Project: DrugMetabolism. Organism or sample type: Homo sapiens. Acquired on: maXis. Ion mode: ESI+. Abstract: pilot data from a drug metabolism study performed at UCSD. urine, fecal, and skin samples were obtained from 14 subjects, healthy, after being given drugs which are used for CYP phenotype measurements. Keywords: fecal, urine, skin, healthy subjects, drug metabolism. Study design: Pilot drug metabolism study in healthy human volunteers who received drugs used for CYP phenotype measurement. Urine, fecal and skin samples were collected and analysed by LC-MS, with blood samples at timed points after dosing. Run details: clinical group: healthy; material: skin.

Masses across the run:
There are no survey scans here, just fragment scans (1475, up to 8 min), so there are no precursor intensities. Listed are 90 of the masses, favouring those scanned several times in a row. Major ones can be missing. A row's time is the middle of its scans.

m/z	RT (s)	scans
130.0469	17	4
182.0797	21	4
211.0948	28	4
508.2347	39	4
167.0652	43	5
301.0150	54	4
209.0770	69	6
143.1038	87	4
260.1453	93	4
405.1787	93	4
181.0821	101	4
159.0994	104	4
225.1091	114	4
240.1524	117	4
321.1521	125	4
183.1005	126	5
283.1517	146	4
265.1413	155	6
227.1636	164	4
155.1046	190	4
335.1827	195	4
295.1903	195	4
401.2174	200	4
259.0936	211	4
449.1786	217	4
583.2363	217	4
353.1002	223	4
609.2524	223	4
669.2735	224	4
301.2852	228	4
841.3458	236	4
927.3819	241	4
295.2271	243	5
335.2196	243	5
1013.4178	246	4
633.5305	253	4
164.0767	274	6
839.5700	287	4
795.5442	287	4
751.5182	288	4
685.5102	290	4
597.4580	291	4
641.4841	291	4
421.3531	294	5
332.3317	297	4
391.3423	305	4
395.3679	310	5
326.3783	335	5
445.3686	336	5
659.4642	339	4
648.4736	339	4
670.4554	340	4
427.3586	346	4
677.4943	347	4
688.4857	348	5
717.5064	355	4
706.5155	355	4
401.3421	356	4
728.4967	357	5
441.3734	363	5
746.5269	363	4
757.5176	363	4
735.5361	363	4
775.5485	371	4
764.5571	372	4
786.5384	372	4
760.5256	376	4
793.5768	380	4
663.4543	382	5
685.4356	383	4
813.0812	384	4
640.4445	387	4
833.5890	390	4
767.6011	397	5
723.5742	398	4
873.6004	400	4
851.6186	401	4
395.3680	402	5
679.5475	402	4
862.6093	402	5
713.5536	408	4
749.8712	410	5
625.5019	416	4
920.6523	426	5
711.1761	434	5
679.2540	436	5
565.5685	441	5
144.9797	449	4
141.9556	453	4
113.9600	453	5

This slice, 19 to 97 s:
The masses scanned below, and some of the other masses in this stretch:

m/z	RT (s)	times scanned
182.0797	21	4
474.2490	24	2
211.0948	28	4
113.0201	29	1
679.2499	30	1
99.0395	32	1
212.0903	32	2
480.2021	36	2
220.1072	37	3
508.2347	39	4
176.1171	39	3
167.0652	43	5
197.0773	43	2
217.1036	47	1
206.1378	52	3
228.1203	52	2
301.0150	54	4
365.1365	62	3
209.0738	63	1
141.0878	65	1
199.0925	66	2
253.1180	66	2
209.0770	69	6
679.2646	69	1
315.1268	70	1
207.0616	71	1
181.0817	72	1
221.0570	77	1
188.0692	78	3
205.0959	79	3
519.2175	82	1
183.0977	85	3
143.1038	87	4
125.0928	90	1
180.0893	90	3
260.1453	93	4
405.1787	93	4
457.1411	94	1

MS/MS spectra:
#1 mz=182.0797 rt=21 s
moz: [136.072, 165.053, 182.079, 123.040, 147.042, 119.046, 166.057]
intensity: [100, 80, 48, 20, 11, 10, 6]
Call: Tyrosine, C9H11NO3, [M+H]+, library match (level 2). SMILES NC(Cc1ccc(O)cc1)C(=O)O. Compound class: Organic acids and derivatives > Carboxylic acids and derivatives.
Assigned peaks:
m/z 182.079 C9H12NO3+ precursor
m/z 165.053 C9H9O3+ (loss of NH3)
m/z 147.042 C9H7O2+ (loss of H2O + NH3)

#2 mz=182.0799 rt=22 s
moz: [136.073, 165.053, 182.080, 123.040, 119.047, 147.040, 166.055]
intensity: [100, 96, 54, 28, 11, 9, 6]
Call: [M+H]+, C9H11NO3, NC(Cc1ccc(O)cc1)C(=O)O, Tyrosine [level 2]. (Carboxylic acids and derivatives).
Assigned peaks:
m/z 182.080 C9H12NO3+ precursor
m/z 165.053 C9H9O3+ (loss of NH3)

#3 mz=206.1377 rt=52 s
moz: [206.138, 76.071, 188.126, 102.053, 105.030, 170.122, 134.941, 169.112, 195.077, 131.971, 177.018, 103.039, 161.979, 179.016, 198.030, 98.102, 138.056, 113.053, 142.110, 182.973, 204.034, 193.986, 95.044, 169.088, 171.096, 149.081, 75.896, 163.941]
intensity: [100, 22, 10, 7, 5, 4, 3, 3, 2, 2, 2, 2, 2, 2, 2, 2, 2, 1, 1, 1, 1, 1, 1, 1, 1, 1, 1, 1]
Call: Composition C9H20NO4+; not identified further.

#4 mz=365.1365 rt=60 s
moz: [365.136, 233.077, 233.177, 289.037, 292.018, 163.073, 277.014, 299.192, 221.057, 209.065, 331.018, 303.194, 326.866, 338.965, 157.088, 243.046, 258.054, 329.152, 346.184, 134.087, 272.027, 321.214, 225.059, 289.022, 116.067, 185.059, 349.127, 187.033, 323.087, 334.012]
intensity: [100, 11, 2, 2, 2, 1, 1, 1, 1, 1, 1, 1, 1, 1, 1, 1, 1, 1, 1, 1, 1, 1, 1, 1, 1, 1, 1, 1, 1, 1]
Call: Tentatively Di(propylene glycol) dibenzoate, CC(COCC(C)OC(=O)c1ccccc1)OC(=O)c1ccccc1 (C20H22O5, [M+Na]+). Confidence 0.57. Likely class: Benzene and substituted derivatives. Another ion of the same compound would help confirm this.
Assigned peaks:
m/z 365.136 C20H22NaO5+ precursor
m/z 323.087 C17H16NaO5+ (loss of C3H6)
m/z 233.077 C11H14NaO4+
m/z 185.059 C12H9O2+

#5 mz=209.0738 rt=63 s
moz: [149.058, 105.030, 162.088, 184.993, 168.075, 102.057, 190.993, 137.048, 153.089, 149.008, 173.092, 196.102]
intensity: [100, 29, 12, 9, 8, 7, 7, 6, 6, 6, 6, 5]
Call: Candidate ion formulas, none certain: C11H14O2P+, score 0.12. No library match.

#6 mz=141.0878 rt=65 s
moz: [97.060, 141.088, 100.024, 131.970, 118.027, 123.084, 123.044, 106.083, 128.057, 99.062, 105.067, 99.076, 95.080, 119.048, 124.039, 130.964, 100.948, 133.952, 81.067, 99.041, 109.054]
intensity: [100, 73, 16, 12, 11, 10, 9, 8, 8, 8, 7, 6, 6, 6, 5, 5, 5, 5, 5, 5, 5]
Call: Best ion formula, uncertain: C6H14NaO2+. This scan alone may not settle the call. Much of the strong signal is not assigned to this ion.

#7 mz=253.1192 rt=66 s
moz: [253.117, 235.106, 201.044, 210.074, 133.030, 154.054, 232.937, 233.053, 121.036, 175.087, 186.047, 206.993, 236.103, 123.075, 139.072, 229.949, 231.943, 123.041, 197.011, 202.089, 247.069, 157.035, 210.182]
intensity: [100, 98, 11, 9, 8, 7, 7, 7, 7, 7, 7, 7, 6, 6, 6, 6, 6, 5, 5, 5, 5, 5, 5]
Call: Likely formula C12H16N2O4 ([M+H]+, ion C12H17N2O4+). This scan alone may not settle the call. Confidence 0.70.
Assigned peaks:
m/z 253.117 C12H17N2O4+ precursor
m/z 235.106 C12H15N2O3+ (loss of H2O)
m/z 210.074 C10H12NO4+ (loss of C2H5N)
m/z 175.087 C10H11N2O+ (loss of C2H6O3)
m/z 139.072 C3H11N2O4+
m/z 123.075 C3H11N2O3+
m/z 123.041 C2H7N2O4+

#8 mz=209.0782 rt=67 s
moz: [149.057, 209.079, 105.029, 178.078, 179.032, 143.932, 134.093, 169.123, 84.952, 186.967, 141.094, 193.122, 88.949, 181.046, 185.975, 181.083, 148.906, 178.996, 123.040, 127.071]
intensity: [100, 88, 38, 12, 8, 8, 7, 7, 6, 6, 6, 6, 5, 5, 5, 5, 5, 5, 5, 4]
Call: Best ion formula, uncertain: C9H14NaO4+. This scan alone may not settle the call. Confidence 0.82.
Assigned peaks:
m/z 209.079 C9H14NaO4+ precursor
m/z 181.083 C8H14NaO3+ (loss of CO)
m/z 181.046 C7H10NaO4+ (loss of C2H4)
m/z 179.032 C7H8NaO4+ (loss of C2H6)
m/z 149.057 C7H10NaO2+ (loss of C2H4O2)
m/z 127.071 C5H12NaO2+ (loss of C4H2O2)
m/z 123.040 C5H8NaO2+ (loss of C4H6O2)

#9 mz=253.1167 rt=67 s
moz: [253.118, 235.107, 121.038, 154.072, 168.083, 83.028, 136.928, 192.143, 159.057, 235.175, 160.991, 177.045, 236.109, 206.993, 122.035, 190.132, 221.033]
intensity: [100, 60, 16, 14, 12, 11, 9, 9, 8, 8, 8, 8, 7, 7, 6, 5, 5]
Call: Best ion formula, uncertain: C12H17N2O4+. This scan alone may not settle the call. Confidence 0.73.
Assigned peaks:
m/z 253.118 C12H17N2O4+ precursor
m/z 235.107 C12H15N2O3+ (loss of H2O)
m/z 121.038 C6H5N2O+

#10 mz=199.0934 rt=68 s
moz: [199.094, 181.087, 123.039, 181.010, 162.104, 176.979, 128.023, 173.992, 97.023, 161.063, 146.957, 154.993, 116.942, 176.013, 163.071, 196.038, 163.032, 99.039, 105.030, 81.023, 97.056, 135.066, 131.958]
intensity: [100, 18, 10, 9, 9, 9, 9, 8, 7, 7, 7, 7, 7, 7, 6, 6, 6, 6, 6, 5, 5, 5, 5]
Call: Best ion formula, uncertain: C8H16NaO4+. Another ion of the same compound would help confirm this.

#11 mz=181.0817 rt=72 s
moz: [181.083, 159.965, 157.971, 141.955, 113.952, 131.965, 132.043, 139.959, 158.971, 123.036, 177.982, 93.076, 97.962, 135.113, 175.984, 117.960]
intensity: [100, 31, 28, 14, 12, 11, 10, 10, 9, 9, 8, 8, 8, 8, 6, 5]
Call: Best ion formula, uncertain: C8H14NaO3+. Another ion of the same compound would help confirm this. Much of the strong signal is not assigned to this ion.

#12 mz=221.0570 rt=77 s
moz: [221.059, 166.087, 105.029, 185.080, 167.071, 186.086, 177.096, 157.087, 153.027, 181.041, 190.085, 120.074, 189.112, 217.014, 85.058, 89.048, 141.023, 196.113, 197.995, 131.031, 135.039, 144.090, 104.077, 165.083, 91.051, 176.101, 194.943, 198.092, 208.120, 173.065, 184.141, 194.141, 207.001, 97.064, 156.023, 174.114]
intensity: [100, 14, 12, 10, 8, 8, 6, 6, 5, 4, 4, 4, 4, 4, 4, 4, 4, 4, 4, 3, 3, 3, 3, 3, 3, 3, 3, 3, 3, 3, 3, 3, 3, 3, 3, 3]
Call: Best ion formula, uncertain: C10H10ClN4+. This scan alone may not settle the call.

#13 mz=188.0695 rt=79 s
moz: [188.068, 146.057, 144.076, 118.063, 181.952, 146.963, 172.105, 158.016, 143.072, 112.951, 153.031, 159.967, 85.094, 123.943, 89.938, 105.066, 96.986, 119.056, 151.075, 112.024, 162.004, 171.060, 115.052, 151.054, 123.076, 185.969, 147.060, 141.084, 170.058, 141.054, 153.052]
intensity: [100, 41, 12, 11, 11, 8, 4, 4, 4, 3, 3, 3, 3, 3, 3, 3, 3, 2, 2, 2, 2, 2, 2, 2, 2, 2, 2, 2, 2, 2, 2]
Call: Best ion formula, uncertain: C11H10NO2+.

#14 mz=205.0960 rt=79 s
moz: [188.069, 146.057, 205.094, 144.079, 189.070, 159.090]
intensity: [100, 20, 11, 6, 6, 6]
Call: C11H12N2O2, seen as [M+H]+. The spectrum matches Tryptophan, NC(Cc1c[nH]c2ccccc12)C(=O)O (MSI level 2). Alternative with the same formula: O=C(O)CNCc1c[nH]c2ccccc12. (Indoles and derivatives).
Assigned peaks:
m/z 205.094 C11H13N2O2+ precursor
m/z 188.069 C11H10NO2+ (loss of NH3)
m/z 159.090 C10H11N2+ (loss of CH2O2)
m/z 144.079 C10H10N+ (loss of CH3NO2)

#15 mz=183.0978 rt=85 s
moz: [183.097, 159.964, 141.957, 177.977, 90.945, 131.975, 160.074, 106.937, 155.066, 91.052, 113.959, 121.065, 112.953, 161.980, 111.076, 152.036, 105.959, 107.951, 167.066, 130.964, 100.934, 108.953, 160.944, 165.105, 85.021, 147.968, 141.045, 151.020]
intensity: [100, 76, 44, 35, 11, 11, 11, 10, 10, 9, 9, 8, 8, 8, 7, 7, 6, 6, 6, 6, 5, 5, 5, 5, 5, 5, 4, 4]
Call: Reads as inorganic or metal-containing ion. This scan alone may not settle the call. Confidence 0.78.

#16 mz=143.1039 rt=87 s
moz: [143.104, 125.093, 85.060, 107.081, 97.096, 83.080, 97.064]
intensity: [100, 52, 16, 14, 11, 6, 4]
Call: Best ion formula, uncertain: C6H16NaO2+. Another ion of the same compound would help confirm this. Confidence 0.83.
Assigned peaks:
m/z 143.104 C6H16NaO2+ precursor
m/z 125.093 C6H14NaO+ (loss of H2O)
m/z 97.064 C4H10NaO+ (loss of C2H6O)

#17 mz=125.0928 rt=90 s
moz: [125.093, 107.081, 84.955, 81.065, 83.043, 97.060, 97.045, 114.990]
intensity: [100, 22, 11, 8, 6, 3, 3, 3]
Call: Best ion formula, uncertain: C6H14NaO+. This scan alone may not settle the call.

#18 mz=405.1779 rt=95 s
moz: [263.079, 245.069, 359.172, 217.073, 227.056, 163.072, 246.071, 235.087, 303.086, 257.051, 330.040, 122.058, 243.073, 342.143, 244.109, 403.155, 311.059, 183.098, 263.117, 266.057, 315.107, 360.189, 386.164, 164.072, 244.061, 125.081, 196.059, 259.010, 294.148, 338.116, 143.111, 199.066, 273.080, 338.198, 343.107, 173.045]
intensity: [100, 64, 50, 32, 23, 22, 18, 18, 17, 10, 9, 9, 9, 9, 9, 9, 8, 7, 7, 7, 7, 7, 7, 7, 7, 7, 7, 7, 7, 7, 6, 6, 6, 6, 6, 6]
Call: Best ion formula, uncertain: C24H25N2O4+. This scan alone may not settle the call. Confidence 0.55.
Assigned peaks:
m/z 359.172 C23H23N2O2+ (loss of CH2O2)
m/z 343.107 C21H15N2O3+
m/z 338.116 C23H16NO2+
m/z 294.148 C19H20NO2+
m/z 263.117 C17H15N2O+
m/z 263.079 C16H11N2O2+
m/z 245.069 C16H9N2O+
m/z 244.109 C18H14N+
m/z 244.061 C13H10NO4+
m/z 235.087 C15H11N2O+
m/z 217.073 C15H9N2+
m/z 196.059 C9H10NO4+
m/z 122.058 C7H8NO+

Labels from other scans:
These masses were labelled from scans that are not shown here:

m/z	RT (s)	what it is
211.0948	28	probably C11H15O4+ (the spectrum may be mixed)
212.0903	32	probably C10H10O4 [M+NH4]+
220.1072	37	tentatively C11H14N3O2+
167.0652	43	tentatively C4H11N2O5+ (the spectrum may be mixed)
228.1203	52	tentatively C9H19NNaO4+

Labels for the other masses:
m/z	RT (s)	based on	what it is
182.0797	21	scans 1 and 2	putatively Tyrosine, C9H11NO3 [M+H]+
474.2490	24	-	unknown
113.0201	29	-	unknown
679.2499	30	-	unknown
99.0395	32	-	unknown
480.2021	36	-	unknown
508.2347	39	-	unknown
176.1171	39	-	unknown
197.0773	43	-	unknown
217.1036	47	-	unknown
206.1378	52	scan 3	probably C9H20NO4+
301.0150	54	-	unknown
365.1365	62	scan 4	tentatively Di(propylene glycol) dibenzoate, C20H22O5 [M+Na]+, usually a lab contaminant
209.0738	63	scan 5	unknown
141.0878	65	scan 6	tentatively C6H14NaO2+ (the spectrum may be mixed)
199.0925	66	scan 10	tentatively C8H16NaO4+
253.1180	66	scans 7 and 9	probably C12H16N2O4 [M+H]+
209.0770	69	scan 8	tentatively C9H14NaO4+
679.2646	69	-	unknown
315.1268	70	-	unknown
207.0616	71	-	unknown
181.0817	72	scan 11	tentatively C8H14NaO3+ (the spectrum may be mixed)
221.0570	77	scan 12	tentatively C10H10ClN4+
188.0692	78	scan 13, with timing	probably [M+H-NH3]+ of the molecule that gives 205.0959 (putatively Tryptophan or an isomer)
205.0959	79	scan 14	putatively Tryptophan or an isomer, C11H12N2O2 [M+H]+
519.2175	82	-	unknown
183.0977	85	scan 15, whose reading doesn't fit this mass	unknown
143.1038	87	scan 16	tentatively C6H16NaO2+
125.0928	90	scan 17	tentatively C6H14NaO+
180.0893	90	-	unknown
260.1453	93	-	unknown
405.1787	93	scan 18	tentatively C24H25N2O4+
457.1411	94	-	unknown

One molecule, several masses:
- At 79 s, 2 masses probably come from one molecule, putatively Tryptophan or an isomer (C11H12N2O2): 205.0959 [M+H]+ and 188.0692 [M+H-NH3]+.